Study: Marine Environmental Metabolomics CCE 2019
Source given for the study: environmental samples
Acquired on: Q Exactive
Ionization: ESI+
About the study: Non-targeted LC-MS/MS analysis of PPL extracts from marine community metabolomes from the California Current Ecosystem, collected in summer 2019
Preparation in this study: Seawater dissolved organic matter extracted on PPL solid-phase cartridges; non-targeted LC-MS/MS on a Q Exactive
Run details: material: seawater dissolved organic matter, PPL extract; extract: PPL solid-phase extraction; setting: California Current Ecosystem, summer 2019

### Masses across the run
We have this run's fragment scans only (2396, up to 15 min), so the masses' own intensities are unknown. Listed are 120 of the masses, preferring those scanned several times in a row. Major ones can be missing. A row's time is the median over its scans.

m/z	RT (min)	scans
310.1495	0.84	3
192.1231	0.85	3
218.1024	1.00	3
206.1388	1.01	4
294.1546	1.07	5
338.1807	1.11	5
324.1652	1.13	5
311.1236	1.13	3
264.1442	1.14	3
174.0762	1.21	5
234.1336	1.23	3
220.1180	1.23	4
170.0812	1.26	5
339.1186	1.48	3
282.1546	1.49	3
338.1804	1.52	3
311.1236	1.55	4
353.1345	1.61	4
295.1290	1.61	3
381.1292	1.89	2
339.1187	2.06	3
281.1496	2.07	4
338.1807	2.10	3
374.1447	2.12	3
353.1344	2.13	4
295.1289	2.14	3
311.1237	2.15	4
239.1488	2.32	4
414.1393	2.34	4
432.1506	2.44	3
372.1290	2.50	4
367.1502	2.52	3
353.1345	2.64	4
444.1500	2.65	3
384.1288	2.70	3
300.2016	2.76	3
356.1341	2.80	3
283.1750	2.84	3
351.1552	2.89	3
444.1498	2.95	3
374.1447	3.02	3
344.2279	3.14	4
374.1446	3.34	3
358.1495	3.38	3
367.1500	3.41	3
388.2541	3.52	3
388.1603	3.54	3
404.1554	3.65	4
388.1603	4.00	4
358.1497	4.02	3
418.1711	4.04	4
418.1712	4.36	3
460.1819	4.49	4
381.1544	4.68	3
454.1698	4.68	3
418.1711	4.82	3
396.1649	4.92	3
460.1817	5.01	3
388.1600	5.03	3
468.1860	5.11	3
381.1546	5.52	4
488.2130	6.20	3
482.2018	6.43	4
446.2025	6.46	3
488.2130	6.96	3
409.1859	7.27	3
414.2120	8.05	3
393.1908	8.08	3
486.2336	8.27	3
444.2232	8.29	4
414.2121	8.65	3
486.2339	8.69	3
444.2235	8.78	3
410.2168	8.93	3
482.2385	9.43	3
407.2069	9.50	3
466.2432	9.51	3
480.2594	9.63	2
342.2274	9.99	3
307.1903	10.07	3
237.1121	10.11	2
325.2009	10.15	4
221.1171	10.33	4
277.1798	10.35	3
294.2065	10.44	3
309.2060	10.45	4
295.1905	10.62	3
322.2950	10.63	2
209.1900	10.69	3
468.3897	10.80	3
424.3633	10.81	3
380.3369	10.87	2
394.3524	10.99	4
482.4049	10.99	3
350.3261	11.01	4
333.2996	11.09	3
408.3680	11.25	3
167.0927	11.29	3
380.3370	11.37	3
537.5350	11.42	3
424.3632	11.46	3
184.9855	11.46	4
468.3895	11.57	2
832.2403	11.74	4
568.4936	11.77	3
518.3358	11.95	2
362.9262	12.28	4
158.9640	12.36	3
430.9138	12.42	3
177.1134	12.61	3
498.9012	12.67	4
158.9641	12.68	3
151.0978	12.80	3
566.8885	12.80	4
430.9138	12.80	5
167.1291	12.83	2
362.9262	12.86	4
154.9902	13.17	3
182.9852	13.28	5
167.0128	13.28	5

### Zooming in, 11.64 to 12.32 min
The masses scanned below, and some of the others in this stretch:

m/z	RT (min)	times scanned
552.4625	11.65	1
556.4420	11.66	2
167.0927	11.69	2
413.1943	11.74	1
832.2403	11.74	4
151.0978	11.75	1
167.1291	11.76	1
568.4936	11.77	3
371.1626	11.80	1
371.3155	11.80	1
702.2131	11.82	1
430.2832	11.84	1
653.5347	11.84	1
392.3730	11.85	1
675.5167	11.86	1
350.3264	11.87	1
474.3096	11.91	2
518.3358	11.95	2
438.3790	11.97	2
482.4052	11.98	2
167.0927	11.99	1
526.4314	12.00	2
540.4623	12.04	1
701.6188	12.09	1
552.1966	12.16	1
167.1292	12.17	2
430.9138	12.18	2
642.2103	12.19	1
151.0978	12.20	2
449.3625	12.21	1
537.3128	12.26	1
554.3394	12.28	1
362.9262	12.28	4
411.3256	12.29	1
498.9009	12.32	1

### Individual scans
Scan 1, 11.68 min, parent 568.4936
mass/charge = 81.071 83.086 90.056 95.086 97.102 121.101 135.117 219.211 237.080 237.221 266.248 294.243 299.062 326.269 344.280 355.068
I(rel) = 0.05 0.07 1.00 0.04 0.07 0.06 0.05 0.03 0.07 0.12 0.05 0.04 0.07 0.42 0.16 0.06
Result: Likely formula C34H65NO5 ([M+H]+, ion C34H66NO5+). Estimated probability 0.99.
Peak assignments: m/z 344.280 C19H38NO4+; m/z 326.269 C19H36NO3+; m/z 266.248 C17H32NO+; m/z 237.221 C16H29O+; m/z 135.117 C10H15+; m/z 121.101 C9H13+; m/z 97.102 C7H13+; m/z 95.086 C7H11+; m/z 90.056 C3H8NO2+; m/z 83.086 C6H11+; m/z 81.071 C6H9+
Ranked candidates for C34H65NO5 [M+H]+: COC(=O)CNC(=O)CC(CCCCCCCCCCC(C)C)OC(=O)CCCCCCCCCCCC(C)C (in silico): 8%; CCCCCCCCCCCCCC(CC(=O)NCC(=O)OC)OC(=O)CCCCCCCCCCCC(C)C (in silico): 7%; none of these: 85%

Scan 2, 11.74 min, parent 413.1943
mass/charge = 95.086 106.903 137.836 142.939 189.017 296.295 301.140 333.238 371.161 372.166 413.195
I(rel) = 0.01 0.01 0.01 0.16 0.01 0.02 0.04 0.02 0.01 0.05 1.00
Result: Neutral losses: SO3 to 333.238. Low-mass fragments fit 95.086 C7H11+.

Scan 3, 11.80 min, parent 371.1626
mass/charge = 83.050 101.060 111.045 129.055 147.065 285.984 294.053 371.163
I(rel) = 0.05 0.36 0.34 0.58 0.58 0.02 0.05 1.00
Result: Likely siloxane background ion. This scan alone may not settle the call. Estimated probability 0.93.

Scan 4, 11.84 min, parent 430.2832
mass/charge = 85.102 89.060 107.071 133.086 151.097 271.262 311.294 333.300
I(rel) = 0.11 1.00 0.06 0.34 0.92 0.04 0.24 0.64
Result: Likely 2-[2-(2-tridecoxyethoxy)ethoxy]ethyl hydrogen sulfate, CCCCCCCCCCCCCOCCOCCOCCOS(=O)(=O)O or a close isomer (C19H40O7S, [M+NH4]+). Estimated probability 0.73. Class: Organic sulfuric acids and derivatives.
Peak assignments: m/z 333.300 C19H41O4+ loss of H3NO3S; m/z 151.097 C6H15O4+; m/z 133.086 C6H13O3+; m/z 107.071 C4H11O3+; m/z 89.060 C4H9O2+; m/z 85.102 C6H13+

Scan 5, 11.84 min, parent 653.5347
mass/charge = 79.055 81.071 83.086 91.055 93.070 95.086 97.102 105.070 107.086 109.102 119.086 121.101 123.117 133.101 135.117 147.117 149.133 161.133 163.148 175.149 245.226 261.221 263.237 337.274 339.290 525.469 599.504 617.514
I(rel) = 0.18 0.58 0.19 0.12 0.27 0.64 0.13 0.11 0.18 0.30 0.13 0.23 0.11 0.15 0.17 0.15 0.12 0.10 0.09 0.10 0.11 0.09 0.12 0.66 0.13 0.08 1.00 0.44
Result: Ion formula probably C39H73O7+.
Peak assignments: m/z 617.514 C39H69O5+ loss of 2 H2O; m/z 599.504 C39H67O4+ loss of 3 H2O; m/z 525.469 C36H61O2+; m/z 339.290 C21H39O3+; m/z 337.274 C21H37O3+; m/z 263.237 C18H31O+; m/z 261.221 C18H29O+; m/z 175.149 C13H19+; m/z 163.148 C12H19+; m/z 161.133 C12H17+; m/z 149.133 C11H17+; m/z 147.117 C11H15+; m/z 135.117 C10H15+; m/z 133.101 C10H13+; m/z 123.117 C9H15+; m/z 121.101 C9H13+; m/z 119.086 C9H11+; m/z 109.102 C8H13+; m/z 107.086 C8H11+; m/z 105.070 C8H9+; m/z 97.102 C7H13+; m/z 95.086 C7H11+; m/z 93.070 C7H9+; m/z 91.055 C7H7+; m/z 83.086 C6H11+; m/z 81.071 C6H9+; m/z 79.055 C6H7+

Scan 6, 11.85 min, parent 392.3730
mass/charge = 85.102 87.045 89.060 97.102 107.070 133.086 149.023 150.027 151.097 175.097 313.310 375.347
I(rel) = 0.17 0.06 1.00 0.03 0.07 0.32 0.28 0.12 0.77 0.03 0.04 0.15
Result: Likely 2-[2-(2-hexadecoxyethoxy)ethoxy]ethanol, CCCCCCCCCCCCCCCCOCCOCCOCCO or a close isomer (C22H46O4, [M+NH4]+). Estimated probability 0.70.
Peak assignments: m/z 375.347 C22H47O4+ loss of NH3; m/z 151.097 C6H15O4+; m/z 107.070 C4H11O3+; m/z 87.045 C4H7O2+; m/z 85.102 C6H13+

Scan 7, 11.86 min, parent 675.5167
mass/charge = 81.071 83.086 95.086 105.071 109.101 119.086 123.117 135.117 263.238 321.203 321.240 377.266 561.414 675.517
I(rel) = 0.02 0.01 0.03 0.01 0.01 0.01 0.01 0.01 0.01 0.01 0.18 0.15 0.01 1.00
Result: Ion formula probably C39H72NaO7+.
Peak assignments: m/z 675.517 C39H72NaO7+ precursor; m/z 561.414 C32H58NaO6+; m/z 377.266 C21H38NaO4+; m/z 321.240 C18H34NaO3+; m/z 263.238 C18H31O+; m/z 135.117 C10H15+; m/z 123.117 C9H15+; m/z 119.086 C9H11+; m/z 109.101 C8H13+; m/z 95.086 C7H11+; m/z 83.086 C6H11+; m/z 81.071 C6H9+

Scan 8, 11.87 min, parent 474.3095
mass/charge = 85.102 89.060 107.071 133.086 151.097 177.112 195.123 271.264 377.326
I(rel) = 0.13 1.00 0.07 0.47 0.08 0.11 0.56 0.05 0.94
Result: Tentatively CCCCCCCCCCCCCOCCOCCOCCOCCOS(=O)(=O)O or a related isomer (C21H44O8S, [M+NH4]+). Estimated probability 0.63.
Peak assignments: m/z 377.326 C21H45O5+ loss of H3NO3S; m/z 271.264 C17H35O2+; m/z 195.123 C8H19O5+; m/z 177.112 C8H17O4+; m/z 151.097 C6H15O4+; m/z 133.086 C6H13O3+; m/z 107.071 C4H11O3+; m/z 89.060 C4H9O2+; m/z 85.102 C6H13+

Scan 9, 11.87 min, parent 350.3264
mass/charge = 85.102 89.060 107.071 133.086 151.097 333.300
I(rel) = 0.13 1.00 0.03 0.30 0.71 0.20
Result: Tentatively 2-[2-(2-tridecoxyethoxy)ethoxy]ethanol, CCCCCCCCCCCCCOCCOCCOCCO or a related isomer (C19H40O4, [M+NH4]+). Estimated probability 0.56.
Peak assignments: m/z 151.097 C6H15O4+; m/z 85.102 C6H13+

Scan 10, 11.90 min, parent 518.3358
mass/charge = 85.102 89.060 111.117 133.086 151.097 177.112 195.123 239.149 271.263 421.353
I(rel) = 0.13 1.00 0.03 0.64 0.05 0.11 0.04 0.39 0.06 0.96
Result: Likely CCCCCCCCCCCCCOCCOCCOCCOCCOCCOS(=O)(=O)O or a close isomer (C23H48O9S, [M+NH4]+). Estimated probability 0.70. Class: Organic sulfuric acids and derivatives.
Peak assignments: m/z 421.353 C23H49O6+ loss of H3NO3S; m/z 271.263 C17H35O2+; m/z 239.149 C10H23O6+; m/z 177.112 C8H17O4+; m/z 151.097 C6H15O4+; m/z 133.086 C6H13O3+; m/z 89.060 C4H9O2+; m/z 85.102 C6H13+

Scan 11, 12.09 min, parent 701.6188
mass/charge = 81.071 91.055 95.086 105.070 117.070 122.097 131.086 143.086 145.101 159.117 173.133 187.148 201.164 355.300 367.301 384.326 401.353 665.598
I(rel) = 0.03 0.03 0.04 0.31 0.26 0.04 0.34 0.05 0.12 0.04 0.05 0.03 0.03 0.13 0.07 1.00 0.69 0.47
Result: Tentatively CCCCCCC(O)CCCCCCCCCCC(=O)NCc1cccc(CNC(=O)CCCCCCCCCCC(O)CCCCCC)c1 or a related isomer (C44H80N2O4, [M+H]+). Estimated probability 0.53.
Peak assignments: m/z 665.598 C44H77N2O2+ loss of 2 H2O; m/z 401.353 C26H45N2O+; m/z 384.326 C26H42NO+; m/z 367.301 C26H39O+; m/z 355.300 C25H39O+; m/z 173.133 C13H17+; m/z 145.101 C11H13+; m/z 143.086 C11H11+; m/z 131.086 C10H11+; m/z 122.097 C8H12N+; m/z 117.070 C9H9+; m/z 105.070 C8H9+; m/z 95.086 C7H11+

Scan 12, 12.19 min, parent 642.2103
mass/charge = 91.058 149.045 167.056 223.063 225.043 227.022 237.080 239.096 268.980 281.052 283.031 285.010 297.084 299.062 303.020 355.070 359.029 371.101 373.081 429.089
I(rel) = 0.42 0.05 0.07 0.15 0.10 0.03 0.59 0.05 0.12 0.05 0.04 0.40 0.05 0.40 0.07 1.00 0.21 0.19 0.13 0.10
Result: Likely siloxane background ion. Estimated probability 0.95.

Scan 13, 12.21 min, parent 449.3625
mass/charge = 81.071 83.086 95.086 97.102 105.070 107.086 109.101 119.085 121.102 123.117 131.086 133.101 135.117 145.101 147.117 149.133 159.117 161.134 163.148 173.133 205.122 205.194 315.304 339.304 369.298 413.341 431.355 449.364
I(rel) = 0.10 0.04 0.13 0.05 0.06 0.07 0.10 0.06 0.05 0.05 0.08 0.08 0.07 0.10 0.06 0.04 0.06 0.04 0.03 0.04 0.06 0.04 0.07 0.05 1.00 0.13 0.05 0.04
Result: The ion is C28H49O4+.

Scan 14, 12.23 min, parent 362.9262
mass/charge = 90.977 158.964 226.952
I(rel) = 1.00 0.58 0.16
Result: Likely salt cluster ion. Estimated probability 0.94.

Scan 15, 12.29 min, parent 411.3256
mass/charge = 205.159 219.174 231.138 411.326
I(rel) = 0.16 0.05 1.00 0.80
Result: The ion is C28H43O2+. Estimated probability 0.99.
Peak assignments: m/z 411.326 C28H43O2+ precursor; m/z 231.138 C15H19O2+; m/z 205.159 C14H21O+

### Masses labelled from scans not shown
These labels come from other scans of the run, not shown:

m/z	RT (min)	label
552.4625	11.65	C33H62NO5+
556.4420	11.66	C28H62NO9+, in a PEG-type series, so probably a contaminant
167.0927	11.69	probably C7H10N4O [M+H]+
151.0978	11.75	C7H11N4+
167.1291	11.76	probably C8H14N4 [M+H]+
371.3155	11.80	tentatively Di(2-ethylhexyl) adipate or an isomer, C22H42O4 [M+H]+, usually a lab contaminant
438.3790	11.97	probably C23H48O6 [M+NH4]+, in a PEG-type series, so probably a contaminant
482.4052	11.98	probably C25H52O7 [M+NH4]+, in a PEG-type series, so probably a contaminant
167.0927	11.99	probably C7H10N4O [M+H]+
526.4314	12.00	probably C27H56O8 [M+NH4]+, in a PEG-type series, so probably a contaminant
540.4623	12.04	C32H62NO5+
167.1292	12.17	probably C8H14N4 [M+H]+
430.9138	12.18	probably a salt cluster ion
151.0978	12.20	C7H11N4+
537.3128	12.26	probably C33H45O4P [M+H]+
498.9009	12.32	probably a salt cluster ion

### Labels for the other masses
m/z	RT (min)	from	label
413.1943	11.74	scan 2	unknown
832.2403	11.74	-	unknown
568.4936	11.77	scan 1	probably C34H65NO5 [M+H]+
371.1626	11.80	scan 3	probably a siloxane background ion
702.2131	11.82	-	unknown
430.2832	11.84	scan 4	likely 2-[2-(2-tridecoxyethoxy)ethoxy]ethyl hydrogen sulfate or an isomer, C19H40O7S [M+NH4]+, usually a lab contaminant
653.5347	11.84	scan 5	tentatively C39H73O7+
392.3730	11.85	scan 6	likely 2-[2-(2-hexadecoxyethoxy)ethoxy]ethanol or an isomer, C22H46O4 [M+NH4]+, usually a lab contaminant
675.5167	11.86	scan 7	tentatively C39H72NaO7+
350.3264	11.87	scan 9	tentatively 2-[2-(2-tridecoxyethoxy)ethoxy]ethanol or an isomer, C19H40O4 [M+NH4]+, usually a lab contaminant
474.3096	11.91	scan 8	tentatively CCCCCCCCCCCCCOCCOCCOCCOCCOS(=O)(=O)O or an isomer, C21H44O8S [M+NH4]+, usually a lab contaminant
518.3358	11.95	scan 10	likely CCCCCCCCCCCCCOCCOCCOCCOCCOCCOS(=O)(=O)O or an isomer, C23H48O9S [M+NH4]+, usually a lab contaminant
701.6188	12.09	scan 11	tentatively CCCCCCC(O)CCCCCCCCCCC(=O)NCc1cccc(CNC(=O)CCCCCCCCCCC(O)CCCCCC)c1 or an isomer, C44H80N2O4 [M+H]+, usually a lab contaminant
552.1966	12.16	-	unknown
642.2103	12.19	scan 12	probably a siloxane background ion
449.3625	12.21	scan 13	probably C28H49O4+
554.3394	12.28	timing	probably [M+NH4]+ of the molecule that gives 537.3128 (C33H45O4P)
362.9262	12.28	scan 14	probably a salt cluster ion
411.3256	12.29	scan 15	C28H43O2+

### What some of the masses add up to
- At 12.26 min, 2 masses probably come from one molecule, C33H45O4P: 537.3128 [M+H]+ and 554.3394 [M+NH4]+.